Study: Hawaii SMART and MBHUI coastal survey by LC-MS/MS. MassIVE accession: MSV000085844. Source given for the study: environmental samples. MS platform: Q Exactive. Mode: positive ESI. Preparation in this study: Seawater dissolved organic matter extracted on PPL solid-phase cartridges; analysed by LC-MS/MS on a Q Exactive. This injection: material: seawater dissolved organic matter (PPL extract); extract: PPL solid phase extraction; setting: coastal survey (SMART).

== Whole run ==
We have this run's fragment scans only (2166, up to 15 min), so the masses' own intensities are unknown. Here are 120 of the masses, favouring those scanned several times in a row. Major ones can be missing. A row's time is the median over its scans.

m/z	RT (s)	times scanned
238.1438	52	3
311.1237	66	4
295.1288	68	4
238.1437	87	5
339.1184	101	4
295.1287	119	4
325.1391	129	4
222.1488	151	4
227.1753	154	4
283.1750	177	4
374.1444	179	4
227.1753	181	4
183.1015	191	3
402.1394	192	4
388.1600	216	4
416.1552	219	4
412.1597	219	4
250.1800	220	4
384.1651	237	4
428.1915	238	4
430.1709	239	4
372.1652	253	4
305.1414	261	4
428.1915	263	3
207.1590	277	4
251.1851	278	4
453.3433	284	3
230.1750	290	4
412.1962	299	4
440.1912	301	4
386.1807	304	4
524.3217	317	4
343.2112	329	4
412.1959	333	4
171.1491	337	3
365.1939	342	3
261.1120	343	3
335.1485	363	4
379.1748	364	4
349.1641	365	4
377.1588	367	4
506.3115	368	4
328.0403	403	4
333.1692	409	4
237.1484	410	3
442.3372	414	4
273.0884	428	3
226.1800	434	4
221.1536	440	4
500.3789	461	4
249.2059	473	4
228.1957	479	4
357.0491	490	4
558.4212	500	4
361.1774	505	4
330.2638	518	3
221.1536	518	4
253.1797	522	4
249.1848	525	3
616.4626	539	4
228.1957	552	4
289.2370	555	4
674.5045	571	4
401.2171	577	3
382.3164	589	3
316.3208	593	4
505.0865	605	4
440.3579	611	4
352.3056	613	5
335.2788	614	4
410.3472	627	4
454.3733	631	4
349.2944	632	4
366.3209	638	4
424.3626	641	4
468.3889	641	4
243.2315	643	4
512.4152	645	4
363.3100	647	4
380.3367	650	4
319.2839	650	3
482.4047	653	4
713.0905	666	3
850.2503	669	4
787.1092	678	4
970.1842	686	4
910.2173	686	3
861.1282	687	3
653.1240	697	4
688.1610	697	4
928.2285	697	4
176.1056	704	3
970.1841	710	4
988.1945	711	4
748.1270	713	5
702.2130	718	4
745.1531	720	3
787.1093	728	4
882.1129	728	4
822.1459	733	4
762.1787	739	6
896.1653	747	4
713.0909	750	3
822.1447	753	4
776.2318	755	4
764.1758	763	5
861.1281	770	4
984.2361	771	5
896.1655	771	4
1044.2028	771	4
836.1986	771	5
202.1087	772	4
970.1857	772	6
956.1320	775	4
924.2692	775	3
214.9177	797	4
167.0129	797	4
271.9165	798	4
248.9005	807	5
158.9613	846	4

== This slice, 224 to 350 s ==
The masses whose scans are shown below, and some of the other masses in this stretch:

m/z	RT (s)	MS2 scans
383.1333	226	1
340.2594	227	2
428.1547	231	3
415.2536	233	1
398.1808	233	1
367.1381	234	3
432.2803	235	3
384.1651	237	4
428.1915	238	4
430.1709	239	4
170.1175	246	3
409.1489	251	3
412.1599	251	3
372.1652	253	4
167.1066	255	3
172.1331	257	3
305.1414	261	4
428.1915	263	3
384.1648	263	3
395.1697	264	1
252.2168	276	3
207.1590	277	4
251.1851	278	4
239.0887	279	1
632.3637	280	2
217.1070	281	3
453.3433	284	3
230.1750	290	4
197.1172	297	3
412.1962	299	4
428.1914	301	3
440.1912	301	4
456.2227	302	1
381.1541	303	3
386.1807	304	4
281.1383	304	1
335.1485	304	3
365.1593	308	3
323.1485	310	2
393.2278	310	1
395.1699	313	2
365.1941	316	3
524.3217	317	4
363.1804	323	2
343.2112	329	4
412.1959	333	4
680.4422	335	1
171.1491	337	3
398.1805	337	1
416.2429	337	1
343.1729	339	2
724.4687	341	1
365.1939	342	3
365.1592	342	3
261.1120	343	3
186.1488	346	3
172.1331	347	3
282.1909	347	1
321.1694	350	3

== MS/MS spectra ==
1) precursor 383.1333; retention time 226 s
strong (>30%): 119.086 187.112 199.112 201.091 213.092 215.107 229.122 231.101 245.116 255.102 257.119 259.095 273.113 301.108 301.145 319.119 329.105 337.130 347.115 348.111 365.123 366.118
Mass differences fit H2O to 365.123, CH2O2 to 337.130, CH2O2 + H2O to 319.119. By mass alone: 119.086 C9H11+.

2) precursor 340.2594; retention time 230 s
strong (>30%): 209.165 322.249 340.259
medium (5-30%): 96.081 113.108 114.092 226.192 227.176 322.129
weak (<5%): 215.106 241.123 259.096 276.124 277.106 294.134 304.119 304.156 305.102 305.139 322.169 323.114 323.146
Tentatively O=C1CCCCCNC(=O)CCCCCNC(=O)CCCCCN1 (C18H33N3O3, [M+H]+). Confidence 0.68. Class: Lactams.
Peak assignments:
- 96.081: C6H10N+
- 113.108: C6H13N2+
- 114.092: C6H12NO+
- 209.165: C12H21N2O+ (C6H13NO2 lost)
- 226.192: C12H24N3O+ (C6H10O2 lost)
- 227.176: C12H23N2O2+ (C6H11NO lost)
- 322.249: C18H32N3O2+ (H2O lost)
- 340.259: C18H34N3O3+ precursor
Candidates, with the chance of each:
- O=C1CCCCCNC(=O)CCCCCNC(=O)CCCCCN1 as [M+H]+: 0.68
- 6-[6-(6-aminohexanoylamino)hexanoylamino]hexanoic acid, NCCCCCC(=O)NCCCCCC(=O)NCCCCCC(=O)O as [M+H-H2O]+: 0.03
- something else: 0.29

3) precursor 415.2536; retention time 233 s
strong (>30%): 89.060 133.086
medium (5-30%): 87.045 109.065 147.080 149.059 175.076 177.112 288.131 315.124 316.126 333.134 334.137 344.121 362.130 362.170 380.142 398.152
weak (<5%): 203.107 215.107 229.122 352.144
[M+H]+ of C18H38O10, probably Nonaethylene glycol, OCCOCCOCCOCCOCCOCCOCCOCCOCCO. A better scan would help confirm this. Confidence 0.77.
Peak assignments:
- 87.045: C4H7O2+
- 89.060: C4H9O2+ from *CCOCCO
- 109.065: C7H9O+
- 133.086: C6H13O3+ from *CCOCCOCCO
- 147.080: C10H11O+
- 149.059: C9H9O2+
- 175.076: C11H11O2+
- 177.112: C8H17O4+ from *CCOCCOCCOCCO
- 203.107: C13H15O2+
- 215.107: C14H15O2+
Candidates for C18H38O10 [M+H]+, with the chance of each:
- Nonaethylene glycol, OCCOCCOCCOCCOCCOCCOCCOCCOCCO: 0.77
- COCOCOCCCOCOCCCOCOCCCOCCOCCO: 0.03
- something else: 0.20

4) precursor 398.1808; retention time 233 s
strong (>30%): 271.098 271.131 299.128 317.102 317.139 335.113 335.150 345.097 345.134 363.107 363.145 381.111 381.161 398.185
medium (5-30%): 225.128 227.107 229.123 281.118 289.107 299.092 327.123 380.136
Likely formula C19H24O8 ([M+NH4]+, ion C19H28NO8+). Confidence 0.96.
Peak assignments:
- 225.128: C16H17O+
- 229.123: C15H17O2+ (C4H11NO6 lost)
- 271.098: C16H15O4+
- 281.118: C18H17O3+
- 289.107: C16H17O5+
- 299.092: C17H15O5+
- 299.128: C18H19O4+
- 317.102: C17H17O6+
- 317.139: C18H21O5+
- 327.123: C19H19O5+
- 335.113: C17H19O7+
- 335.150: C18H23O6+ (CH5NO2 lost)
- 345.134: C19H21O6+ (2 H2O + NH3 lost)
- 363.145: C19H23O7+ (H2O + NH3 lost)
- 398.185: C19H28NO8+ precursor

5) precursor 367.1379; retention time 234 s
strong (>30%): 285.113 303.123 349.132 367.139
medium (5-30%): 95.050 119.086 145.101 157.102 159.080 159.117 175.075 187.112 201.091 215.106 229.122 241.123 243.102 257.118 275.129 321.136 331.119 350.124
Likely formula C18H22O8 ([M+H]+, ion C18H23O8+). Confidence 0.93.
Peak assignments:
- 95.050: C6H7O+
- 119.086: C9H11+
- 145.101: C11H13+
- 157.102: C12H13+
- 159.080: C11H11O+
- 159.117: C12H15+
- 175.075: C11H11O2+ (C7H12O6 lost)
- 187.112: C13H15O+ (C5H8O7 lost)
- 241.123: C16H17O2+ (C2H6O6 lost)
- 243.102: C15H15O3+ (C3H8O5 lost)
- 257.118: C16H17O3+ (C2H6O5 lost)
- 275.129: C16H19O4+ (C2H4O4 lost)
- 285.113: C17H17O4+
- 303.123: C17H19O5+ (CH2O2 + H2O lost)
- 331.119: C18H19O6+ (2 H2O lost)
- 367.139: C18H23O8+ precursor

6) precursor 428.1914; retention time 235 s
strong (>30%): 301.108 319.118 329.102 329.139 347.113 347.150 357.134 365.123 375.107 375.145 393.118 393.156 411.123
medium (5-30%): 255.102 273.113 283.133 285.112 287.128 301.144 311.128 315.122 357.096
Likely formula C20H26O9 ([M+NH4]+, ion C20H30NO9+). Confidence 0.95.
Peak assignments:
- 283.133: C18H19O3+
- 285.112: C17H17O4+
- 287.128: C17H19O4+
- 301.108: C17H17O5+
- 301.144: C18H21O4+
- 311.128: C19H19O4+
- 319.118: C17H19O6+
- 329.102: C18H17O6+
- 329.139: C19H21O5+
- 347.113: C18H19O7+
- 347.150: C19H23O6+
- 357.134: C20H21O6+
- 365.123: C18H21O8+
- 375.145: C20H23O7+ (2 H2O + NH3 lost)
- 393.156: C20H25O8+ (H2O + NH3 lost)

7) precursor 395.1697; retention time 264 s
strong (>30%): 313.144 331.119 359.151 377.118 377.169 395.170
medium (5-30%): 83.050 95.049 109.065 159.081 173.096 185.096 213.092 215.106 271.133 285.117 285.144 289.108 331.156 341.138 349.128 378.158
Likely formula C20H26O8 ([M+H]+, ion C20H27O8+). Confidence 0.91.
Peak assignments:
- 83.050: C5H7O+
- 95.049: C6H7O+
- 109.065: C7H9O+
- 159.081: C11H11O+
- 173.096: C12H13O+
- 185.096: C13H13O+
- 213.092: C14H13O2+ (C6H14O6 lost)
- 271.133: C17H19O3+ (C3H8O5 lost)
- 289.108: C16H17O5+ (C4H10O3 lost)
- 313.144: C19H21O4+
- 331.119: C18H19O6+
- 331.156: C19H23O5+ (CH2O2 + H2O lost)
- 341.138: C20H21O5+ (3 H2O lost)
- 349.128: C18H21O7+ (C2H6O lost)
- 359.151: C20H23O6+ (2 H2O lost)
- 395.170: C20H27O8+ precursor

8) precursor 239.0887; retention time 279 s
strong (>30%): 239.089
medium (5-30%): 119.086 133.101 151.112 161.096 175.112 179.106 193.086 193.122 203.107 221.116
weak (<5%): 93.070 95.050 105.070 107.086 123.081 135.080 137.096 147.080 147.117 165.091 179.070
Composition C10H16NaO5+; not identified further. This ion alone may not settle the call. Confidence 0.97.
Peak assignments:
- 93.070: C7H9+ (C3H7NaO5 lost)
- 95.050: C6H7O+ (C4H9NaO4 lost)
- 105.070: C8H9+
- 107.086: C8H11+ (C2H5NaO5 lost)
- 119.086: C9H11+
- 123.081: C8H11O+ (C2H5NaO4 lost)
- 135.080: C9H11O+
- 137.096: C9H13O+ (CH3NaO4 lost)
- 147.080: C10H11O+
- 165.091: C10H13O2+
- 179.070: C10H11O3+
- 239.089: C10H16NaO5+ precursor

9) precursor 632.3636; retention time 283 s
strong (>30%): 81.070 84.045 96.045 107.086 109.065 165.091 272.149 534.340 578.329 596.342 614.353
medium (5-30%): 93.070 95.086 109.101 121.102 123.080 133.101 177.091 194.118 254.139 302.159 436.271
Ion formula probably C31H54NO12+. Confidence 0.77.
Peak assignments:
- 81.070: C6H9+
- 84.045: C4H6NO+
- 93.070: C7H9+
- 95.086: C7H11+
- 96.045: C5H6NO+
- 107.086: C8H11+
- 109.065: C7H9O+
- 109.101: C8H13+
- 121.102: C9H13+
- 123.080: C8H11O+
- 133.101: C10H13+
- 165.091: C10H13O2+
- 177.091: C11H13O2+
- 194.118: C11H16NO2+
- 254.139: C13H20NO4+
- 436.271: C24H38NO6+ (C7H16O6 lost)
- 578.329: C28H50O12+•
- 614.353: C31H52NO11+ (H2O lost)

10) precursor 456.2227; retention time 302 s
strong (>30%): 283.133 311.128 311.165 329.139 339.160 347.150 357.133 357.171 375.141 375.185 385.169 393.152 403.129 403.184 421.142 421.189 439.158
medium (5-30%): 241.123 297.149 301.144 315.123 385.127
Composition C22H34NO9+; not identified further. Confidence 0.97.
Peak assignments:
- 241.123: C16H17O2+
- 297.149: C19H21O3+
- 311.128: C19H19O4+
- 311.165: C20H23O3+
- 329.139: C19H21O5+
- 339.160: C21H23O4+
- 347.150: C19H23O6+
- 357.133: C20H21O6+
- 357.171: C21H25O5+
- 403.184: C18H29NO9+•

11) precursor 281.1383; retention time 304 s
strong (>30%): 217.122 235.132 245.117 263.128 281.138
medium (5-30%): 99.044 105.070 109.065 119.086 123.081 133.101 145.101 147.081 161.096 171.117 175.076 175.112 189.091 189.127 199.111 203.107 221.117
Likely formula C15H20O5 ([M+H]+, ion C15H21O5+). Confidence 0.84.
Peak assignments:
- 99.044: C5H7O2+ (C10H14O3 lost)
- 105.070: C8H9+ (C7H12O5 lost)
- 109.065: C7H9O+ (C8H12O4 lost)
- 119.086: C9H11+ (C6H10O5 lost)
- 123.081: C8H11O+ (C7H10O4 lost)
- 133.101: C10H13+ (C5H8O5 lost)
- 145.101: C11H13+ (C4H8O5 lost)
- 147.081: C10H11O+ (C5H10O4 lost)
- 161.096: C11H13O+ (C4H8O4 lost)
- 171.117: C13H15+ (C2H6O5 lost)
- 175.076: C11H11O2+ (C4H10O3 lost)
- 175.112: C12H15O+ (C3H6O4 lost)
- 189.091: C12H13O2+ (C3H8O3 lost)
- 199.111: C14H15O+
- 203.107: C13H15O2+ (C2H6O3 lost)
- 217.122: C14H17O2+ (CH2O2 + H2O lost)
- 245.117: C15H17O3+ (2 H2O lost)
- 263.128: C15H19O4+ (H2O lost)
- 281.138: C15H21O5+ precursor

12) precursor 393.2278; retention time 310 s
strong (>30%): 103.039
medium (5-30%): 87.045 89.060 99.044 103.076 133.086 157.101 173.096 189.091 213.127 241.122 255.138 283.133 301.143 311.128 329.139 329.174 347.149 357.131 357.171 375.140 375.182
Candidate ion formulas, none certain: C22H33O6+, score 0.23. By mass alone: 157.101 C12H13+, 133.086 C6H13O3+, 103.076 C5H11O2+, 103.039 C4H7O3+, 99.044 C5H7O2+, 89.060 C4H9O2+, 87.045 C4H7O2+. Often a marker: 133.086 (polyethylene glycol unit), 89.060 (polyethylene glycol unit); isomers are possible.

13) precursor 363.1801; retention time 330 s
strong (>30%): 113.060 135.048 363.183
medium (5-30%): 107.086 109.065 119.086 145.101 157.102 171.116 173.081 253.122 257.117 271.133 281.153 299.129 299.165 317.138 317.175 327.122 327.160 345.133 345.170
Likely formula C20H26O6 ([M+H]+, ion C20H27O6+). Confidence 0.84.
Peak assignments:
- 107.086: C8H11+
- 109.065: C7H9O+
- 113.060: C6H9O2+
- 119.086: C9H11+
- 145.101: C11H13+
- 157.102: C12H13+
- 171.116: C13H15+ (C7H12O6 lost)
- 173.081: C8H13O4+ (C12H14O2 lost)
- 253.122: C17H17O2+
- 257.117: C16H17O3+ (C4H10O3 lost)
- 271.133: C17H19O3+ (C3H8O3 lost)
- 299.129: C18H19O4+
- 299.165: C19H23O3+ (CH2O2 + H2O lost)
- 317.138: C18H21O5+ (C2H6O lost)
- 317.175: C19H25O4+ (CH2O2 lost)
- 327.160: C20H23O4+ (2 H2O lost)
- 345.170: C20H25O5+ (H2O lost)
- 363.183: C20H27O6+ precursor

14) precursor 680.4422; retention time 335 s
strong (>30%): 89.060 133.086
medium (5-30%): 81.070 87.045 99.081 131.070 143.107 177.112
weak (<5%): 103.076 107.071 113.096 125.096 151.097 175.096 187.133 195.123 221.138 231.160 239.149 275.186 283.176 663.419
Tentatively OCCOCCOCCOCCOCCOCCOCCCCOCCOCCOCCOCCOCCOCCOCCO or a related isomer (C30H62O15, [M+NH4]+). Confidence 0.52. Class: Organooxygen compounds.
Peak assignments:
- 81.070: C6H9+
- 87.045: C4H7O2+
- 89.060: C4H9O2+
- 99.081: C6H11O+
- 113.096: C7H13O+
- 131.070: C6H11O3+
- 133.086: C6H13O3+
- 143.107: C8H15O2+
- 177.112: C8H17O4+
- 187.133: C10H19O3+
- 663.419: C30H63O15+ (NH3 lost)

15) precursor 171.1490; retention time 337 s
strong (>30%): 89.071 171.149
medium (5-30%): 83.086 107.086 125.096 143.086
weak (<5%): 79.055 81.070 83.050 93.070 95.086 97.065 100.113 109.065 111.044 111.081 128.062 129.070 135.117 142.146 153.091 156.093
Likely formula C9H18N2O ([M+H]+, ion C9H19N2O+). Confidence 0.88.
Peak assignments:
- 83.086: C6H11+ (C3H8N2O lost)
- 89.071: C3H9N2O+ (C6H10 lost)
- 93.070: C7H9+
- 107.086: C8H11+
- 111.081: C7H11O+ (C2H8N2 lost)
- 125.096: C8H13O+ (CH6N2 lost)
- 171.149: C9H19N2O+ precursor
Candidates for C9H18N2O [M+H]+, with the chance of each:
- 3-Cyclohexyl-1,1-dimethylurea, CN(C)C(=O)NC1CCCCC1: 0.24
- 1-Cyclohexyl-3-ethylurea, CCNC(=O)NC1CCCCC1: 0.05
- something else: 0.71

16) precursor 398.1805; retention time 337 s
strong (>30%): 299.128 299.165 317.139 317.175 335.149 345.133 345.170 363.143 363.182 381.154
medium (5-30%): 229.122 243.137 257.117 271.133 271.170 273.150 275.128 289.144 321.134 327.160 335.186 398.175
Likely formula C19H24O8 ([M+NH4]+, ion C19H28NO8+). Confidence 0.97.
Peak assignments:
- 229.122: C15H17O2+ (C4H11NO6 lost)
- 257.117: C16H17O3+
- 271.133: C17H19O3+
- 271.170: C18H23O2+ (CH5NO6 lost)
- 273.150: C17H21O3+ (C2H7NO5 lost)
- 275.128: C16H19O4+ (C3H9NO4 lost)
- 289.144: C17H21O4+ (C2H7NO4 lost)
- 299.128: C18H19O4+
- 317.139: C18H21O5+
- 321.134: C17H21O6+ (C2H7NO2 lost)
- 335.149: C18H23O6+ (CH5NO2 lost)
- 345.133: C19H21O6+ (2 H2O + NH3 lost)
- 381.154: C19H25O8+ (NH3 lost)

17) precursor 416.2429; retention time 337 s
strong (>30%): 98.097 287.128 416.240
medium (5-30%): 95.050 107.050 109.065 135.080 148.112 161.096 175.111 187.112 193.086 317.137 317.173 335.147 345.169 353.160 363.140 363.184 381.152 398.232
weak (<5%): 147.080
By mass alone: 109.065 C7H9O+, 107.050 C7H7O+, 98.097 C6H12N+, 95.050 C6H7O+.

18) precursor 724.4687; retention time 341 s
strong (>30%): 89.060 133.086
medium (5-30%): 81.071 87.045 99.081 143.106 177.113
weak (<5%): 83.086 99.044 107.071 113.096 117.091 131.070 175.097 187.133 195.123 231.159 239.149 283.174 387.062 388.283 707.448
Ion formula probably C32H70NO16+. Confidence 0.59.
Peak assignments:
- 81.071: C6H9+
- 87.045: C4H7O2+
- 89.060: C4H9O2+
- 99.081: C6H11O+
- 113.096: C7H13O+
- 133.086: C6H13O3+
- 143.106: C8H15O2+
- 177.113: C8H17O4+
- 187.133: C10H19O3+
Candidates for C32H66O16 [M+NH4]+, with the chance of each:
- OCCOCCOCCOCCOCCOCCOCCOCCCCOCCOCCOCCOCCOCCOCCOCCO (in silico): 0.11
- CCOCCOCCOCCOCCOCCOCCOCCOCCOCCOCCOCCOCCOCCOCCOCCO: 0.04
- something else: 0.85

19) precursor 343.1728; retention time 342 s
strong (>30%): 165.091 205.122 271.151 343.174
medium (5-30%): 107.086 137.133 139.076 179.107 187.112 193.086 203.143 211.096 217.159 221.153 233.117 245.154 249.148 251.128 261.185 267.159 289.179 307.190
Ion formula probably C15H28NaO7+. Confidence 0.65.
Peak assignments:
- 107.086: C8H11+
- 137.133: C10H17+
- 139.076: C8H11O2+
- 165.091: C10H13O2+
- 179.107: C11H15O2+
- 187.112: C13H15O+
- 203.143: C14H19O+
- 205.122: C13H17O2+
- 221.153: C14H21O2+
- 233.117: C14H17O3+
- 249.148: C15H21O3+
- 267.159: C15H23O4+
- 343.174: C15H28NaO7+ precursor
Candidates for C15H28O7 [M+Na]+, with the chance of each:
- C=CC(=O)OCCOCCOCCOCCOCCOCC: 0.10
- C=CC(=O)OC(C)COCC(COCC(C)O)OCC(C)O: 0.04
- something else: 0.86

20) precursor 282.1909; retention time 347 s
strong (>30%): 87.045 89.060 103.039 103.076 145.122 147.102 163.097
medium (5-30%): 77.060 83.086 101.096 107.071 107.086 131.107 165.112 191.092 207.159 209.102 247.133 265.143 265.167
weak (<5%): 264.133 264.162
Tentatively 2-[2-[2-(2-butoxyethoxy)ethoxy]ethoxy]acetic acid, CCCCOCCOCCOCCOCC(=O)O (C12H24O6, [M+NH4]+). Confidence 0.51. Class: Carboxylic acids and derivatives.
Peak assignments:
- 77.060: C3H9O2+
- 83.086: C6H11+
- 87.045: C4H7O2+
- 89.060: C4H9O2+ (C8H19NO4 lost)
- 101.096: C6H13O+ (C6H15NO5 lost)
- 103.039: C4H7O3+
- 103.076: C5H11O2+ (C7H17NO4 lost)
- 107.071: C4H11O3+ (C8H17NO3 lost)
- 107.086: C8H11+
- 131.107: C7H15O2+ (C5H13NO4 lost)
- 145.122: C8H17O2+ (C4H11NO4 lost)
- 147.102: C7H15O3+ (C5H13NO3 lost)
- 163.097: C7H15O4+ (C5H13NO2 lost)
- 165.112: C7H17O4+ (C5H11NO2 lost)
- 207.159: C10H23O4+ (C2H5NO2 lost)
- 209.102: C8H17O6+ (C4H11N lost)
Candidates for C12H24O6 [M+NH4]+, with the chance of each:
- 2-[2-[2-(2-butoxyethoxy)ethoxy]ethoxy]acetic acid, CCCCOCCOCCOCCOCC(=O)O: 0.51
- something else: 0.49

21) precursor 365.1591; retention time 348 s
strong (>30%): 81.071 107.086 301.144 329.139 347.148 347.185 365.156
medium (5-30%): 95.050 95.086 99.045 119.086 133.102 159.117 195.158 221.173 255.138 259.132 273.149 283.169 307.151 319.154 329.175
Composition C19H25O7+; not identified further. Confidence 0.97.
Peak assignments:
- 81.071: C6H9+
- 95.050: C6H7O+
- 95.086: C7H11+
- 99.045: C5H7O2+
- 107.086: C8H11+
- 119.086: C9H11+
- 133.102: C10H13+
- 159.117: C12H15+
- 255.138: C17H19O2+ (C2H6O5 lost)
- 273.149: C17H21O3+ (C2H4O4 lost)
- 301.144: C18H21O4+ (CH2O2 + H2O lost)
- 319.154: C18H23O5+ (CH2O2 lost)
- 329.139: C19H21O5+ (2 H2O lost)

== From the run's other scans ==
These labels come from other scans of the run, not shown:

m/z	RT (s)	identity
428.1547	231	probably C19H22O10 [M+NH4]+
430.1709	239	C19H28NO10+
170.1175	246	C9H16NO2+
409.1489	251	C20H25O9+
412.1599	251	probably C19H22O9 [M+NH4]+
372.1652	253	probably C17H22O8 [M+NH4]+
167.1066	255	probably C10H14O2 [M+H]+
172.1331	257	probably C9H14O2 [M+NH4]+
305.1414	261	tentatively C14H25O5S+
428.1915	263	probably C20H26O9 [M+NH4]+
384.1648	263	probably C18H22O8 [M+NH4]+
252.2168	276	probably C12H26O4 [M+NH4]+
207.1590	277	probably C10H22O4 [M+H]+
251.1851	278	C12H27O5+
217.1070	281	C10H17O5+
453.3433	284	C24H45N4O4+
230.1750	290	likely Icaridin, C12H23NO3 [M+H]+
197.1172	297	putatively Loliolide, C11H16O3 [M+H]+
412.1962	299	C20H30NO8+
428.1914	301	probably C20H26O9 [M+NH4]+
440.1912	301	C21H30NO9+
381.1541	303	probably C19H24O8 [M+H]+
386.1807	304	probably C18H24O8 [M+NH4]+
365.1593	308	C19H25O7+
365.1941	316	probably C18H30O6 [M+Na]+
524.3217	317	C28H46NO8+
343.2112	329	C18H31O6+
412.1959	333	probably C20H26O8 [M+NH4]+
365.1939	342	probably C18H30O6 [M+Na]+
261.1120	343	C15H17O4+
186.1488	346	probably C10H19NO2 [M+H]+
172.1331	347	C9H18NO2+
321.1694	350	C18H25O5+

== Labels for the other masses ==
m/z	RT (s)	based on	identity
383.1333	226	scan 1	unknown
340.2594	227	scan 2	tentatively O=C1CCCCCNC(=O)CCCCCNC(=O)CCCCCN1, C18H33N3O3 [M+H]+, usually a lab contaminant
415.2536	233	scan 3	likely Nonaethylene glycol, C18H38O10 [M+H]+, usually a lab contaminant
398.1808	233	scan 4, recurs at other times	probably C19H24O8 [M+NH4]+ (perhaps background, or a peak's tail)
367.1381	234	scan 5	probably C18H22O8 [M+H]+
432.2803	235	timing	probably [M+NH4]+ of the molecule that gives 415.2536 (likely Nonaethylene glycol), usually a lab contaminant
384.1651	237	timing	probably [M+NH4]+ of the molecule that gives 367.1381 (C18H22O8)
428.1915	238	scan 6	probably C20H26O9 [M+NH4]+
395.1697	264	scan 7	probably C20H26O8 [M+H]+
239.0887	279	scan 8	probably C10H16NaO5+
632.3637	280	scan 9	tentatively C31H54NO12+
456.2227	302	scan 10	C22H34NO9+
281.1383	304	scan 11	probably C15H20O5 [M+H]+
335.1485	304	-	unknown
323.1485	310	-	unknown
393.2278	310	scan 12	unknown
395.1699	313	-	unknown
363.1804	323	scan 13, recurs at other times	probably C20H26O6 [M+H]+ (perhaps background, or a peak's tail)
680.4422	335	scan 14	tentatively OCCOCCOCCOCCOCCOCCOCCCCOCCOCCOCCOCCOCCOCCOCCO or an isomer, C30H62O15 [M+NH4]+, usually a lab contaminant
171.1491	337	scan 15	probably C9H18N2O [M+H]+
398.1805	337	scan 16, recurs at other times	probably C19H24O8 [M+NH4]+ (perhaps background, or a peak's tail)
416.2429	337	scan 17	unknown
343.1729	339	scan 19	tentatively C15H28NaO7+
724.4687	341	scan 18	tentatively C32H70NO16+, in a PEG-type series, so probably a contaminant
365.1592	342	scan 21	C19H25O7+
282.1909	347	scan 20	tentatively 2-[2-[2-(2-butoxyethoxy)ethoxy]ethoxy]acetic acid, C12H24O6 [M+NH4]+, usually a lab contaminant

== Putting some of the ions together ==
- At 233 s, 2 masses probably come from one molecule, likely Nonaethylene glycol (C18H38O10), usually a lab contaminant: 415.2536 [M+H]+ and 432.2803 [M+NH4]+.
- At 234 s, 2 masses probably come from one molecule, C18H22O8: 367.1381 [M+H]+ and 384.1651 [M+NH4]+.